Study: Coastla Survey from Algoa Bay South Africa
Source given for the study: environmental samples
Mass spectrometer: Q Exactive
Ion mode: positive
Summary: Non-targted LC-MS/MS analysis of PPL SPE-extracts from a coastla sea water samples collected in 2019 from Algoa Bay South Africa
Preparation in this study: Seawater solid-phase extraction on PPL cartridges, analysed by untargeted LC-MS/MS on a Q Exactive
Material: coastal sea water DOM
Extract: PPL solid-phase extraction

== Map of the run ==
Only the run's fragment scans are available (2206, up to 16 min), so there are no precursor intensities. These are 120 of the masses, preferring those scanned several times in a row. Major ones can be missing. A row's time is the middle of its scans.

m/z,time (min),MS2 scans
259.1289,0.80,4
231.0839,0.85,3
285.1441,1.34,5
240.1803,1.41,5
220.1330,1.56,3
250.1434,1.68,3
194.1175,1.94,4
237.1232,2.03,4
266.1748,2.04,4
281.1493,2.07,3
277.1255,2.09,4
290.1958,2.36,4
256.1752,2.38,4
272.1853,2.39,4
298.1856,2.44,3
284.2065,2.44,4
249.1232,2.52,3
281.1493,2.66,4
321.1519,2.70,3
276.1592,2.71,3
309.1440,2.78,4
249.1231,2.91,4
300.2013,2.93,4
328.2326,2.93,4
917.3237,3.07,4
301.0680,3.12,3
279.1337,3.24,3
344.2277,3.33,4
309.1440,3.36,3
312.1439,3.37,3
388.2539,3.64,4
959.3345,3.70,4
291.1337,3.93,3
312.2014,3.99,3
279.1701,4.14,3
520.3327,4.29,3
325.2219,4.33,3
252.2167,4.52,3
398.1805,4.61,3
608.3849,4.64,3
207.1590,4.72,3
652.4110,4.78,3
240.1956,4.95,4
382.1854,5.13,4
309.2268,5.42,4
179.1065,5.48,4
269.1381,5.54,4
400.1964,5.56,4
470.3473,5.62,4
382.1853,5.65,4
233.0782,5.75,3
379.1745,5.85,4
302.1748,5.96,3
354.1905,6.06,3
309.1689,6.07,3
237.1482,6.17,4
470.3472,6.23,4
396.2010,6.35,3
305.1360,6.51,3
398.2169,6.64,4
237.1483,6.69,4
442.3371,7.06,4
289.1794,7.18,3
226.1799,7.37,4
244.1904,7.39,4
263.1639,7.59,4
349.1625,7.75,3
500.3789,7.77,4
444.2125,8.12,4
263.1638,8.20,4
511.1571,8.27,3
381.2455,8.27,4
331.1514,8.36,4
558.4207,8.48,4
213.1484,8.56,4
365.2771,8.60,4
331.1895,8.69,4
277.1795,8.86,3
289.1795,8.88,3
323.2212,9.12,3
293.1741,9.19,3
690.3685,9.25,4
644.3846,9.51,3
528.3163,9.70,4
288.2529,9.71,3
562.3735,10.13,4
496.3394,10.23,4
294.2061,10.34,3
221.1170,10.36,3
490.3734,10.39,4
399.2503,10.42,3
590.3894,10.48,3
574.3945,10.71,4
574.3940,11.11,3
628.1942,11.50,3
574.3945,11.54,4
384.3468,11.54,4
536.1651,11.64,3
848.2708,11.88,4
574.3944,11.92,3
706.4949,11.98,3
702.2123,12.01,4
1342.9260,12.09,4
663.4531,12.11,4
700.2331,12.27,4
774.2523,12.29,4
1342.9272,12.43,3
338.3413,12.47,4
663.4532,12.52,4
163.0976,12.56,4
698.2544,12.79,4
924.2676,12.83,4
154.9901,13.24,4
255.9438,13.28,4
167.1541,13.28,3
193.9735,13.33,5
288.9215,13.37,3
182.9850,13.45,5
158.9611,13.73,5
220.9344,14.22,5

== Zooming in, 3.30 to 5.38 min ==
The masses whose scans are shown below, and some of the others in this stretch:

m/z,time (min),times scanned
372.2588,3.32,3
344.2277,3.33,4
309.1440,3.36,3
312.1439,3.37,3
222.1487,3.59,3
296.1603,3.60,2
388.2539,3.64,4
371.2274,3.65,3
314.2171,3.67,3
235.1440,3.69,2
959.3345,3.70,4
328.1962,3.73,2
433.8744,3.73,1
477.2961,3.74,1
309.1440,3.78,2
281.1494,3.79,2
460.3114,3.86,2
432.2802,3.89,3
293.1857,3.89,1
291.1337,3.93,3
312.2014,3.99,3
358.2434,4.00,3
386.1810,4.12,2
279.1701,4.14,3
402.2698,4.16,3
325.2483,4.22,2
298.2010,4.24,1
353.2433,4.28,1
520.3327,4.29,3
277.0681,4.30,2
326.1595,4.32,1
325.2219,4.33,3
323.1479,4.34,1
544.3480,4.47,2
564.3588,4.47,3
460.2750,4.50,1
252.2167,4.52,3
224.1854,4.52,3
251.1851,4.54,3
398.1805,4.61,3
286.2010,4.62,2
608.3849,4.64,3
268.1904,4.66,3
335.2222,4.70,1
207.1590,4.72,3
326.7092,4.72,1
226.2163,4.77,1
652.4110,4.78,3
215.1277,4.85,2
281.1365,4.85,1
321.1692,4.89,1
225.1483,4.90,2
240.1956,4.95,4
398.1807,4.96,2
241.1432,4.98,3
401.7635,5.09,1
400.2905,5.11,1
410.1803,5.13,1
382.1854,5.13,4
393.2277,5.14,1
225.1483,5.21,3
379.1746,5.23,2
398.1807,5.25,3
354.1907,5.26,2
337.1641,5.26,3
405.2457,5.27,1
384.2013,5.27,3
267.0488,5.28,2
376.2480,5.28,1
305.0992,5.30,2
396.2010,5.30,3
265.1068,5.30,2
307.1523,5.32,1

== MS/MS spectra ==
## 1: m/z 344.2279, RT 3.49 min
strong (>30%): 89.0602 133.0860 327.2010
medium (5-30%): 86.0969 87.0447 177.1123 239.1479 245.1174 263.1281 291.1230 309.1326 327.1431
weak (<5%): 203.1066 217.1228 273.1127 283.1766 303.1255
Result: [M+NH4]+ of C14H30O8; probably heptaethylene glycol, OCCOCCOCCOCCOCCOCCOCCO or a near isomer. Confidence 0.87.
Ranked candidates for C14H30O8 [M+NH4]+: heptaethylene glycol, OCCOCCOCCOCCOCCOCCOCCO 14%; not listed 86%
Peak assignments: 87.0447 = C4H7O2+; 89.0602 = C4H9O2+; 133.0860 = C6H13O3+; 177.1123 = C8H17O4+

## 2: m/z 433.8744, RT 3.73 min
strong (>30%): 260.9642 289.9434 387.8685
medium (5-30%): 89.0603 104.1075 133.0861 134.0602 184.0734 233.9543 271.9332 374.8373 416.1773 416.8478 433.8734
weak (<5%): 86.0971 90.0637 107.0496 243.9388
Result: Likely inorganic or metal-containing ion. Confidence 0.80.

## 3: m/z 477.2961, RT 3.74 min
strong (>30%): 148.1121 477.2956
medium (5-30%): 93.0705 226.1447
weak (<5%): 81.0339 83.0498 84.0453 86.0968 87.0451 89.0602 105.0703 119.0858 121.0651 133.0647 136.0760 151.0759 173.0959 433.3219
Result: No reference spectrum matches. Ranked ion formulas (unconfirmed): C26H41N2O6+, score 0.19. By mass alone: 151.0759 C9H11O2+, 148.1121 C10H14N+, 136.0760 C8H10NO+, 133.0647 C9H9O+, 121.0651 C8H9O+, 119.0858 C9H11+, 105.0703 C8H9+, 93.0705 C7H9+, 89.0602 C4H9O2+, 86.0968 C5H12N+, 83.0498 C5H7O+, 81.0339 C5H5O+.

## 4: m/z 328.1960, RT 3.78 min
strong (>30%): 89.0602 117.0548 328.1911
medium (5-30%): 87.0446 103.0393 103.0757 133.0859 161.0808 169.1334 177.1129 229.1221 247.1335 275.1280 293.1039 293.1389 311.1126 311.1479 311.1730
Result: [M+NH4]+ of C13H26O8; a weak lead is COC(=O)COCCOCCOCCOCCOCCO or something close to it. Confidence 0.52.
Ranked candidates for C13H26O8 [M+NH4]+: COC(=O)COCCOCCOCCOCCOCCO 24%; not listed 76%
Peak assignments: 87.0446 = C4H7O2+; 89.0602 = C4H9O2+; 103.0393 = C4H7O3+; 103.0757 = C5H11O2+; 117.0548 = C5H9O3+; 133.0859 = C6H13O3+ (C7H17NO5 lost); 161.0808 = C7H13O4+; 177.1129 = C8H17O4+ (C5H13NO4 lost)

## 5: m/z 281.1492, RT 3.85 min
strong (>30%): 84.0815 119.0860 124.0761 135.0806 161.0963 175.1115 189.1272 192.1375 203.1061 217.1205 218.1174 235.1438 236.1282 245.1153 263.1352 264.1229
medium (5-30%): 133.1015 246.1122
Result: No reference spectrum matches. Formula: undetermined. Losses from the precursor: NH3 to 264.1229, H2O + NH3 to 246.1122, CH3NO to 236.1282, CH2O2 to 235.1438. By mass alone: 135.0806 C9H11O+, 133.1015 C10H13+, 124.0761 C7H10NO+, 119.0860 C9H11+, 84.0815 C5H10N+.

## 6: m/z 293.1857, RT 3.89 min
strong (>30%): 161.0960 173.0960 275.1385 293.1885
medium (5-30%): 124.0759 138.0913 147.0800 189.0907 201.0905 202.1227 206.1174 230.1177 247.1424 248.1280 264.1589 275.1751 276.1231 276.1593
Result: Tentative composition C16H25N2O3+. Confidence 0.79.
Peak assignments: 124.0759 = C7H10NO+ (C9H15NO2 lost); 138.0913 = C8H12NO+ (C8H13NO2 lost); 147.0800 = C10H11O+ (C6H14N2O2 lost); 161.0960 = C11H13O+ (C5H12N2O2 lost); 173.0960 = C12H13O+ (C4H12N2O2 lost); 189.0907 = C12H13O2+ (C4H12N2O lost); 202.1227 = C13H16NO+ (C3H9NO2 lost); 206.1174 = C12H16NO2+ (C4H9NO lost); 230.1177 = C14H16NO2+; 248.1280 = C14H18NO3+ (C2H7N lost); 275.1751 = C16H23N2O2+ (H2O lost); 276.1593 = C16H22NO3+ (NH3 lost); 293.1885 = precursor

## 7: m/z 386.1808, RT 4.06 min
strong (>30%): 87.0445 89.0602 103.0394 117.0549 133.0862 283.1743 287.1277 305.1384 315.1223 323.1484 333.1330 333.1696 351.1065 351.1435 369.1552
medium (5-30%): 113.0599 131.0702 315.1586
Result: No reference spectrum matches. Formula: undetermined. Losses from the precursor: NH3 to 369.1552. By mass alone: 133.0862 C6H13O3+, 131.0702 C6H11O3+, 117.0549 C5H9O3+, 113.0599 C6H9O2+, 103.0394 C4H7O3+, 89.0602 C4H9O2+, 87.0445 C4H7O2+.

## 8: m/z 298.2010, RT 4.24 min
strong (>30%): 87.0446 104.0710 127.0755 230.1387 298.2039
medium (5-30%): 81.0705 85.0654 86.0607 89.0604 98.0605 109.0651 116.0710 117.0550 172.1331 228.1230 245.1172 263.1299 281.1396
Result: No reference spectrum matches. Ranked ion formulas (unconfirmed): C16H28NO4+, score 0.83. Assuming C16H28NO4+: assigned ions: 230.1387 C11H20NO4+, 228.1230 C11H18NO4+, 172.1331 C9H18NO2+, 127.0755 C7H11O2+, 117.0550 C5H9O3+, 116.0710 C5H10NO2+, 109.0651 C7H9O+, 104.0710 C4H10NO2+, 98.0605 C5H8NO+, 87.0446 C4H7O2+, 86.0607 C4H8NO+, 85.0654 C5H9O+, 81.0705 C6H9+. Losses from the precursor: C5H8 to 230.1387.

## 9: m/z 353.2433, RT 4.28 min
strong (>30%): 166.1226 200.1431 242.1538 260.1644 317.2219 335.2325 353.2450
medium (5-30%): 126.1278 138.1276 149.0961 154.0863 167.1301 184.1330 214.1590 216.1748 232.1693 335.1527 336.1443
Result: Ion formula C19H33N2O4+; adduct and structure open. Confidence 0.99.
Peak assignments: 126.1278 = C8H16N+; 138.1276 = C9H16N+; 149.0961 = C10H13O+; 154.0863 = C8H12NO2+ (C11H21NO2 lost); 166.1226 = C10H16NO+ (C9H17NO3 lost); 184.1330 = C10H18NO2+ (C9H15NO2 lost); 216.1748 = C15H22N+ (C4H11NO4 lost); 232.1693 = C15H22NO+ (C4H11NO3 lost); 242.1538 = C16H20NO+; 260.1644 = C16H22NO2+; 353.2450 = precursor

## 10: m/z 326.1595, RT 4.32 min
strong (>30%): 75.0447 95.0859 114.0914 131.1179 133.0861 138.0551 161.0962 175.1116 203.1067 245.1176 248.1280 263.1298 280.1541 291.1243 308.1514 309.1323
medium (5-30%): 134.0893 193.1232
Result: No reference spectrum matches. Formula: undetermined. Losses from the precursor: H2O + NH3 to 291.1243, CH2O2 to 280.1541. By mass alone: 161.0962 C11H13O+, 138.0551 C7H8NO2+, 133.0861 C6H13O3+, 131.1179 C6H15N2O+, 114.0914 C6H12NO+, 95.0859 C7H11+, 75.0447 C3H7O2+.

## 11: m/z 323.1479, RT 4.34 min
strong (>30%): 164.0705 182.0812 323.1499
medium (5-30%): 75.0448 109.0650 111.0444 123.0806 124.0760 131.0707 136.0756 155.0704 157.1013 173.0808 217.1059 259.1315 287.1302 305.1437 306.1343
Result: Ion formula C17H23O6+; adduct and structure open. This scan alone may not settle the call. Confidence 0.91.
Ranked candidates for C17H22O6 [M+H]+: Tetraneurin A, C=C1C(=O)OC2C1CCC(COC(C)=O)C1(O)CCC(=O)C21C 16%; CC(=O)OC1C2=C(C)C(=O)CC2C(C)(O)CC2OC(=O)C(C)C21 3%; not listed 81%
Peak assignments: 75.0448 = C3H7O2+; 109.0650 = C7H9O+; 111.0444 = C6H7O2+; 123.0806 = C8H11O+; 131.0707 = C6H11O3+ (C11H12O3 lost); 155.0704 = C8H11O3+ (C9H12O3 lost); 157.1013 = C12H13+ (C5H10O6 lost); 173.0808 = C8H13O4+ (C9H10O2 lost); 323.1499 = precursor

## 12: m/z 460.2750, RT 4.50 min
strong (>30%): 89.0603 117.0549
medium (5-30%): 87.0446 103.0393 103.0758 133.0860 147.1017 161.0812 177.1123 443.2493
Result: Likely COC(=O)COCCOCCOCCOCCOCCOCCOCCOCCO (C19H38O11, [M+NH4]+). Confidence 0.72.
Ranked candidates for C19H38O11 [M+NH4]+: COC(=O)COCCOCCOCCOCCOCCOCCOCCOCCO 72%; O=C(O)CCOCCOCCOCCOCCOCCOCCOCCOCCO 5%; not listed 23%
Peak assignments: 87.0446 = C4H7O2+; 89.0603 = C4H9O2+ from *CCOCCO; 103.0393 = C4H7O3+; 103.0758 = C5H11O2+; 117.0549 = C5H9O3+; 133.0860 = C6H13O3+ from *CCOCCOCCO; 147.1017 = C7H15O3+; 161.0812 = C7H13O4+; 177.1123 = C8H17O4+ from *CCOCCOCCOCCO; 443.2493 = C19H39O11+ (NH3 lost)

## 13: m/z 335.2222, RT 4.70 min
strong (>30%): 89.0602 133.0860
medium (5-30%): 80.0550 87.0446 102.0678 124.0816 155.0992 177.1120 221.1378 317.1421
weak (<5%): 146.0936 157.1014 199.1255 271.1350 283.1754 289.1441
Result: Likely formula C20H30O4 ([M+H]+, ion C20H31O4+). Confidence 0.76.
Ranked candidates for C20H30O4 [M+H]+: Prostaglandin J2, CCCCCC(O)C=CC1C(=O)C=CC1CC=CCCCC(=O)O 27%; not listed 73%
Peak assignments: 87.0446 = C4H7O2+

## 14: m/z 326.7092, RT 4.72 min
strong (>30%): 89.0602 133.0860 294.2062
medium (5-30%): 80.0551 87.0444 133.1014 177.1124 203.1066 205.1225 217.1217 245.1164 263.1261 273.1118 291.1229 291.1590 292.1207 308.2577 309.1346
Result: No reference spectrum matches. Formula: undetermined. By mass alone: 89.0602 C4H9O2+, 87.0444 C4H7O2+.

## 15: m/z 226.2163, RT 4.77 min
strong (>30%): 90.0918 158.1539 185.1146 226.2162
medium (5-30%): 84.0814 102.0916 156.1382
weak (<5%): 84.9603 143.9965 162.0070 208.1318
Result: Likely formula C14H27NO ([M+H]+, ion C14H28NO+). Confidence 0.79.
Peak assignments: 84.0814 = C5H10N+ (C9H18O lost); 90.0918 = C4H12NO+ (C10H16 lost); 102.0916 = C5H12NO+ (C9H16 lost); 156.1382 = C9H18NO+ (C5H10 lost); 158.1539 = C9H20NO+ (C5H8 lost); 226.2162 = precursor

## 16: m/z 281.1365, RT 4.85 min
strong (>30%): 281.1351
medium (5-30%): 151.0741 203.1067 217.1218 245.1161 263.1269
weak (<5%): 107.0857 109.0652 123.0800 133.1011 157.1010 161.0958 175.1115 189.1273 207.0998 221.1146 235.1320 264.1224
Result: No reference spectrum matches. Formula: undetermined. Losses from the precursor: H2O to 263.1269, 2 H2O to 245.1161, CH2O2 to 235.1320, CH2O2 + H2O to 217.1218. By mass alone: 133.1011 C10H13+, 109.0652 C7H9O+, 107.0857 C8H11+.

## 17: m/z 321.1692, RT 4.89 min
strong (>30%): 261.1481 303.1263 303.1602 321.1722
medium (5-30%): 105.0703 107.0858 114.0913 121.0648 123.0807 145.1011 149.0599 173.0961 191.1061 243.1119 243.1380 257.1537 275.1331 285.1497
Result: Ion formula C18H25O5+; adduct and structure open. Confidence 1.00.
Peak assignments: 105.0703 = C8H9+; 107.0858 = C8H11+; 121.0648 = C8H9O+; 123.0807 = C8H11O+ (C10H14O4 lost); 145.1011 = C11H13+ (C7H12O5 lost); 149.0599 = C9H9O2+ (C9H16O3 lost); 173.0961 = C12H13O+ (C6H12O4 lost); 243.1380 = C16H19O2+ (C2H6O3 lost); 257.1537 = C17H21O2+ (CH2O2 + H2O lost); 285.1497 = C18H21O3+ (2 H2O lost); 303.1602 = C18H23O4+ (H2O lost); 321.1722 = precursor

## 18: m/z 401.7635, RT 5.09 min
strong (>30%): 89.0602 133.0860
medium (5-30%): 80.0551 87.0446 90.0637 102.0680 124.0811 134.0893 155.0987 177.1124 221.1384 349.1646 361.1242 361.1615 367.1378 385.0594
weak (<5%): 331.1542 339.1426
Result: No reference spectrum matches. Formula: undetermined. By mass alone: 133.0860 C6H13O3+, 89.0602 C4H9O2+, 87.0446 C4H7O2+.

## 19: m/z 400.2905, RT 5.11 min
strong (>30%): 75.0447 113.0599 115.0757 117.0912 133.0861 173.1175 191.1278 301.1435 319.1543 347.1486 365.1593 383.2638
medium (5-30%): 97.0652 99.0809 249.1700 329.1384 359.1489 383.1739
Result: [M+NH4]+ of C18H38O8; a weak lead is CC(O)COC(C)COCC(COCC(C)OC(C)CO)OCC(C)O or something close to it. Confidence 0.51.
Peak assignments: 75.0447 = C3H7O2+; 97.0652 = C6H9O+; 99.0809 = C6H11O+; 113.0599 = C6H9O2+; 115.0757 = C6H11O2+; 117.0912 = C6H13O2+; 133.0861 = C6H13O3+; 173.1175 = C9H17O3+; 191.1278 = C9H19O4+; 383.2638 = C18H39O8+ (NH3 lost)

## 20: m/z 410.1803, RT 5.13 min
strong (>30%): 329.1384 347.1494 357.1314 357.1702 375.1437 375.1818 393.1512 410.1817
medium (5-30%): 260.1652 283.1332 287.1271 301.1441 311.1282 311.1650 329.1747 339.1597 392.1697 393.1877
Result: Likely formula C20H24O8 ([M+NH4]+, ion C20H28NO8+). Confidence 0.93.
Peak assignments: 260.1652 = C16H22NO2+ (C4H6O6 lost); 283.1332 = C18H19O3+; 301.1441 = C18H21O4+ (C2H7NO4 lost); 311.1282 = C19H19O4+; 329.1384 = C19H21O5+; 347.1494 = C19H23O6+ (CH5NO2 lost); 375.1437 = C20H23O7+ (H2O + NH3 lost); 410.1817 = precursor

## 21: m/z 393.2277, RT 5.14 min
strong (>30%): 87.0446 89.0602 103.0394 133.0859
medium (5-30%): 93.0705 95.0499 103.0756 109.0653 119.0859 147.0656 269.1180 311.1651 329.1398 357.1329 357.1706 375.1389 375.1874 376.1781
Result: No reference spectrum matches. Ranked ion formulas (unconfirmed): C22H33O6+, score 0.35. By mass alone: 147.0656 C6H11O4+, 133.0859 C6H13O3+, 119.0859 C9H11+, 109.0653 C7H9O+, 103.0756 C5H11O2+, 103.0394 C4H7O3+, 95.0499 C6H7O+, 93.0705 C7H9+, 89.0602 C4H9O2+, 87.0446 C4H7O2+.

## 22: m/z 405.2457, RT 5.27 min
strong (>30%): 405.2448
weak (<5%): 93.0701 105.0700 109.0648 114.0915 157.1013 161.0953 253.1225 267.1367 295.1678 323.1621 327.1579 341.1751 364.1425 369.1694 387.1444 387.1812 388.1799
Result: Tentative composition C18H38NaO8+. This ion alone may not settle the call.

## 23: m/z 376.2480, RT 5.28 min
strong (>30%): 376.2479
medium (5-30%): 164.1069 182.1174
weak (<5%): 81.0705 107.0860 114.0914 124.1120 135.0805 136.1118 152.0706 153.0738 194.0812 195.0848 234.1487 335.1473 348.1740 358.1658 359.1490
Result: Likely formula C22H33NO4 ([M+H]+, ion C22H34NO4+). Confidence 0.72.
Peak assignments: 81.0705 = C6H9+; 107.0860 = C8H11+; 114.0914 = C6H12NO+; 124.1120 = C8H14N+; 135.0805 = C9H11O+; 136.1118 = C9H14N+; 152.0706 = C8H10NO2+; 164.1069 = C10H14NO+; 182.1174 = C10H16NO2+ (C12H18O2 lost); 194.0812 = C10H12NO3+ (C12H22O lost); 234.1487 = C14H20NO2+ (C8H14O2 lost); 376.2479 = precursor

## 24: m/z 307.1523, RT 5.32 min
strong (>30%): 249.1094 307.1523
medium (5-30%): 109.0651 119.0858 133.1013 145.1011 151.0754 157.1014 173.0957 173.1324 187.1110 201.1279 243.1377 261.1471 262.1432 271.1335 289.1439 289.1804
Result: Likely formula C15H24O5 ([M+Na]+, ion C15H24NaO5+). Confidence 0.71.
Peak assignments: 109.0651 = C7H9O+ (C8H15NaO4 lost); 119.0858 = C9H11+ (C6H13NaO5 lost); 133.1013 = C10H13+ (C5H11NaO5 lost); 145.1011 = C11H13+; 151.0754 = C9H11O2+ (C6H13NaO3 lost); 157.1014 = C12H13+; 173.0957 = C12H13O+; 173.1324 = C13H17+; 201.1279 = C14H17O+; 249.1094 = C12H18NaO4+ (C3H6O lost); 261.1471 = C14H22NaO3+ (CH2O2 lost); 307.1523 = precursor

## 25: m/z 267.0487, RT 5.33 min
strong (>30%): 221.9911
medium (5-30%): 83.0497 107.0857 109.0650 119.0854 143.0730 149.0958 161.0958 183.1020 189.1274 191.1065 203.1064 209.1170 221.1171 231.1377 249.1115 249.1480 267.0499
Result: Likely formula C12H15BrN2 ([M+H]+, ion C12H16BrN2+).

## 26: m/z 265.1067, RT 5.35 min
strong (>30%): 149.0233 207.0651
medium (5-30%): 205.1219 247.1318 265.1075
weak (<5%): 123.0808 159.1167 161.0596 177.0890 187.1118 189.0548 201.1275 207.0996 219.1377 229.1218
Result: Likely formula C14H16O5 ([M+H]+, ion C14H17O5+). Confidence 0.88.
Peak assignments: 149.0233 = C8H5O3+ (C6H12O2 lost); 161.0596 = C10H9O2+ (C4H8O3 lost); 207.0651 = C11H11O4+ (C3H6O lost); 265.1075 = precursor

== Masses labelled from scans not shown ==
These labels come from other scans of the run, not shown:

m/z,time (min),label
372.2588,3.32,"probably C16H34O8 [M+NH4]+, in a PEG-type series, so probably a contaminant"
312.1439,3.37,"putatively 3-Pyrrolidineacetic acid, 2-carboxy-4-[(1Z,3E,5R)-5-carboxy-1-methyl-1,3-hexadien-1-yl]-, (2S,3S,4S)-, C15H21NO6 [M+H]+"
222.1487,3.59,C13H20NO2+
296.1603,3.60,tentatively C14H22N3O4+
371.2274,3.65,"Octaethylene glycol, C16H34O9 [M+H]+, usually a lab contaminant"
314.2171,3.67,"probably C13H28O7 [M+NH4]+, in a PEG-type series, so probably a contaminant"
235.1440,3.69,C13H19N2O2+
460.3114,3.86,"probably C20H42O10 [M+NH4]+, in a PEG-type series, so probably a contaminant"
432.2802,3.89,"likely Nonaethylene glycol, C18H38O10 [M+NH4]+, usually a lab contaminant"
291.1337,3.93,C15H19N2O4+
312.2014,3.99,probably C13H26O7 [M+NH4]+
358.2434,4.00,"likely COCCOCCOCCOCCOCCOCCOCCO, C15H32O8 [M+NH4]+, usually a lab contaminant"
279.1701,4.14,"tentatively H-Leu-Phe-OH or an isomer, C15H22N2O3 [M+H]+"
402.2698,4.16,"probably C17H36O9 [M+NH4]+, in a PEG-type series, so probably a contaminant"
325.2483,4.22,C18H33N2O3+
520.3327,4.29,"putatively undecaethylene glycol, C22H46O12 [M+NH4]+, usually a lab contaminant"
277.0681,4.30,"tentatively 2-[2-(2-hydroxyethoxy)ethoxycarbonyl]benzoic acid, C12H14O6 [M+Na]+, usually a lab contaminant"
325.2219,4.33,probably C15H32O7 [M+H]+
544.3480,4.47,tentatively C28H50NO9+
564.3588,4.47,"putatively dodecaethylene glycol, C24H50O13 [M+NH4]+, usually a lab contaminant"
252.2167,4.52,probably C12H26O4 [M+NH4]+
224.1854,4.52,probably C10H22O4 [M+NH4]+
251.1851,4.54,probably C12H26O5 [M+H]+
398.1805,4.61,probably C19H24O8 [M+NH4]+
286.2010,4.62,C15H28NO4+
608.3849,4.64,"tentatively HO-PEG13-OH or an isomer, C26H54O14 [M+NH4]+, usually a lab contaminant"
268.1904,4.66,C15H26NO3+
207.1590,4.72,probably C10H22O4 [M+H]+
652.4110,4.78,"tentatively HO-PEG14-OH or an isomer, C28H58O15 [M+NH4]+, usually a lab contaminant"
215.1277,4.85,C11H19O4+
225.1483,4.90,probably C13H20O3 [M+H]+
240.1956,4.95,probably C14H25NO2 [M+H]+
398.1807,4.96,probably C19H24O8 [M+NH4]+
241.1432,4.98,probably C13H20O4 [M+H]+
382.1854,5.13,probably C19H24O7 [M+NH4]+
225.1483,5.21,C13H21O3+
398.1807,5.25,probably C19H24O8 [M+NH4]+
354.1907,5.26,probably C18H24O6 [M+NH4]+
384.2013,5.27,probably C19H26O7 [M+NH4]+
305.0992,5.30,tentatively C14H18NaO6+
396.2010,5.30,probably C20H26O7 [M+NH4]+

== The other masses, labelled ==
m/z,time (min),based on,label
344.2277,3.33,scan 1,"likely heptaethylene glycol or an isomer, C14H30O8 [M+NH4]+, usually a lab contaminant"
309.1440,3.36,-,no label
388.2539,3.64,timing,"probably [M+NH4]+ of the molecule that gives 371.2274 (Octaethylene glycol), usually a lab contaminant"
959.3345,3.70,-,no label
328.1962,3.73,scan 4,"tentatively COC(=O)COCCOCCOCCOCCOCCO or an isomer, C13H26O8 [M+NH4]+, usually a lab contaminant"
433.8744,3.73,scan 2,probably an inorganic or metal-containing ion
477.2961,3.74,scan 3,no label
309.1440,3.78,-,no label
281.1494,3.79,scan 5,no label
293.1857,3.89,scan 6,tentatively C16H25N2O3+
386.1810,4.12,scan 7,no label
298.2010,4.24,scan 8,no label
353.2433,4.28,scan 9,C19H33N2O4+
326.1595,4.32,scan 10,no label
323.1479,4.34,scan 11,probably C17H23O6+
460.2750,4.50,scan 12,"likely COC(=O)COCCOCCOCCOCCOCCOCCOCCOCCO, C19H38O11 [M+NH4]+, usually a lab contaminant"
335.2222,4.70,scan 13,probably C20H30O4 [M+H]+
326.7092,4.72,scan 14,no label
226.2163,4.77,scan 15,probably C14H27NO [M+H]+
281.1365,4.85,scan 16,no label
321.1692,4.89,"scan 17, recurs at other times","C18H25O5+ (perhaps background, or a peak's tail)"
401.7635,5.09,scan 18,no label
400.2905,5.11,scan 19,"tentatively CC(O)COC(C)COCC(COCC(C)OC(C)CO)OCC(C)O or an isomer, C18H38O8 [M+NH4]+, usually a lab contaminant"
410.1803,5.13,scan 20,probably C20H24O8 [M+NH4]+
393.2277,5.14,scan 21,no label
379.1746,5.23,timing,probably [M+H]+ of the molecule that gives 396.2010 (C20H26O7)
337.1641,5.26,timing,probably [M+H]+ of the molecule that gives 354.1907 (C18H24O6)
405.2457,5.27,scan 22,tentatively C18H38NaO8+
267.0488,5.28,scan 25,probably C12H15BrN2 [M+H]+
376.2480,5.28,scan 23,probably C22H33NO4 [M+H]+
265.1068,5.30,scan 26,probably C14H16O5 [M+H]+
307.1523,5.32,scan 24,probably C15H24O5 [M+Na]+

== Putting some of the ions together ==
- At 3.65 min, 2 masses probably come from one molecule, Octaethylene glycol (C16H34O9), usually a lab contaminant: 371.2274 [M+H]+ and 388.2539 [M+NH4]+.
- At 5.26 min, 2 masses probably come from one molecule, C18H24O6: 354.1907 [M+NH4]+ and 337.1641 [M+H]+.
- At 5.30 min, 2 masses probably come from one molecule, C20H26O7: 396.2010 [M+NH4]+ and 379.1746 [M+H]+.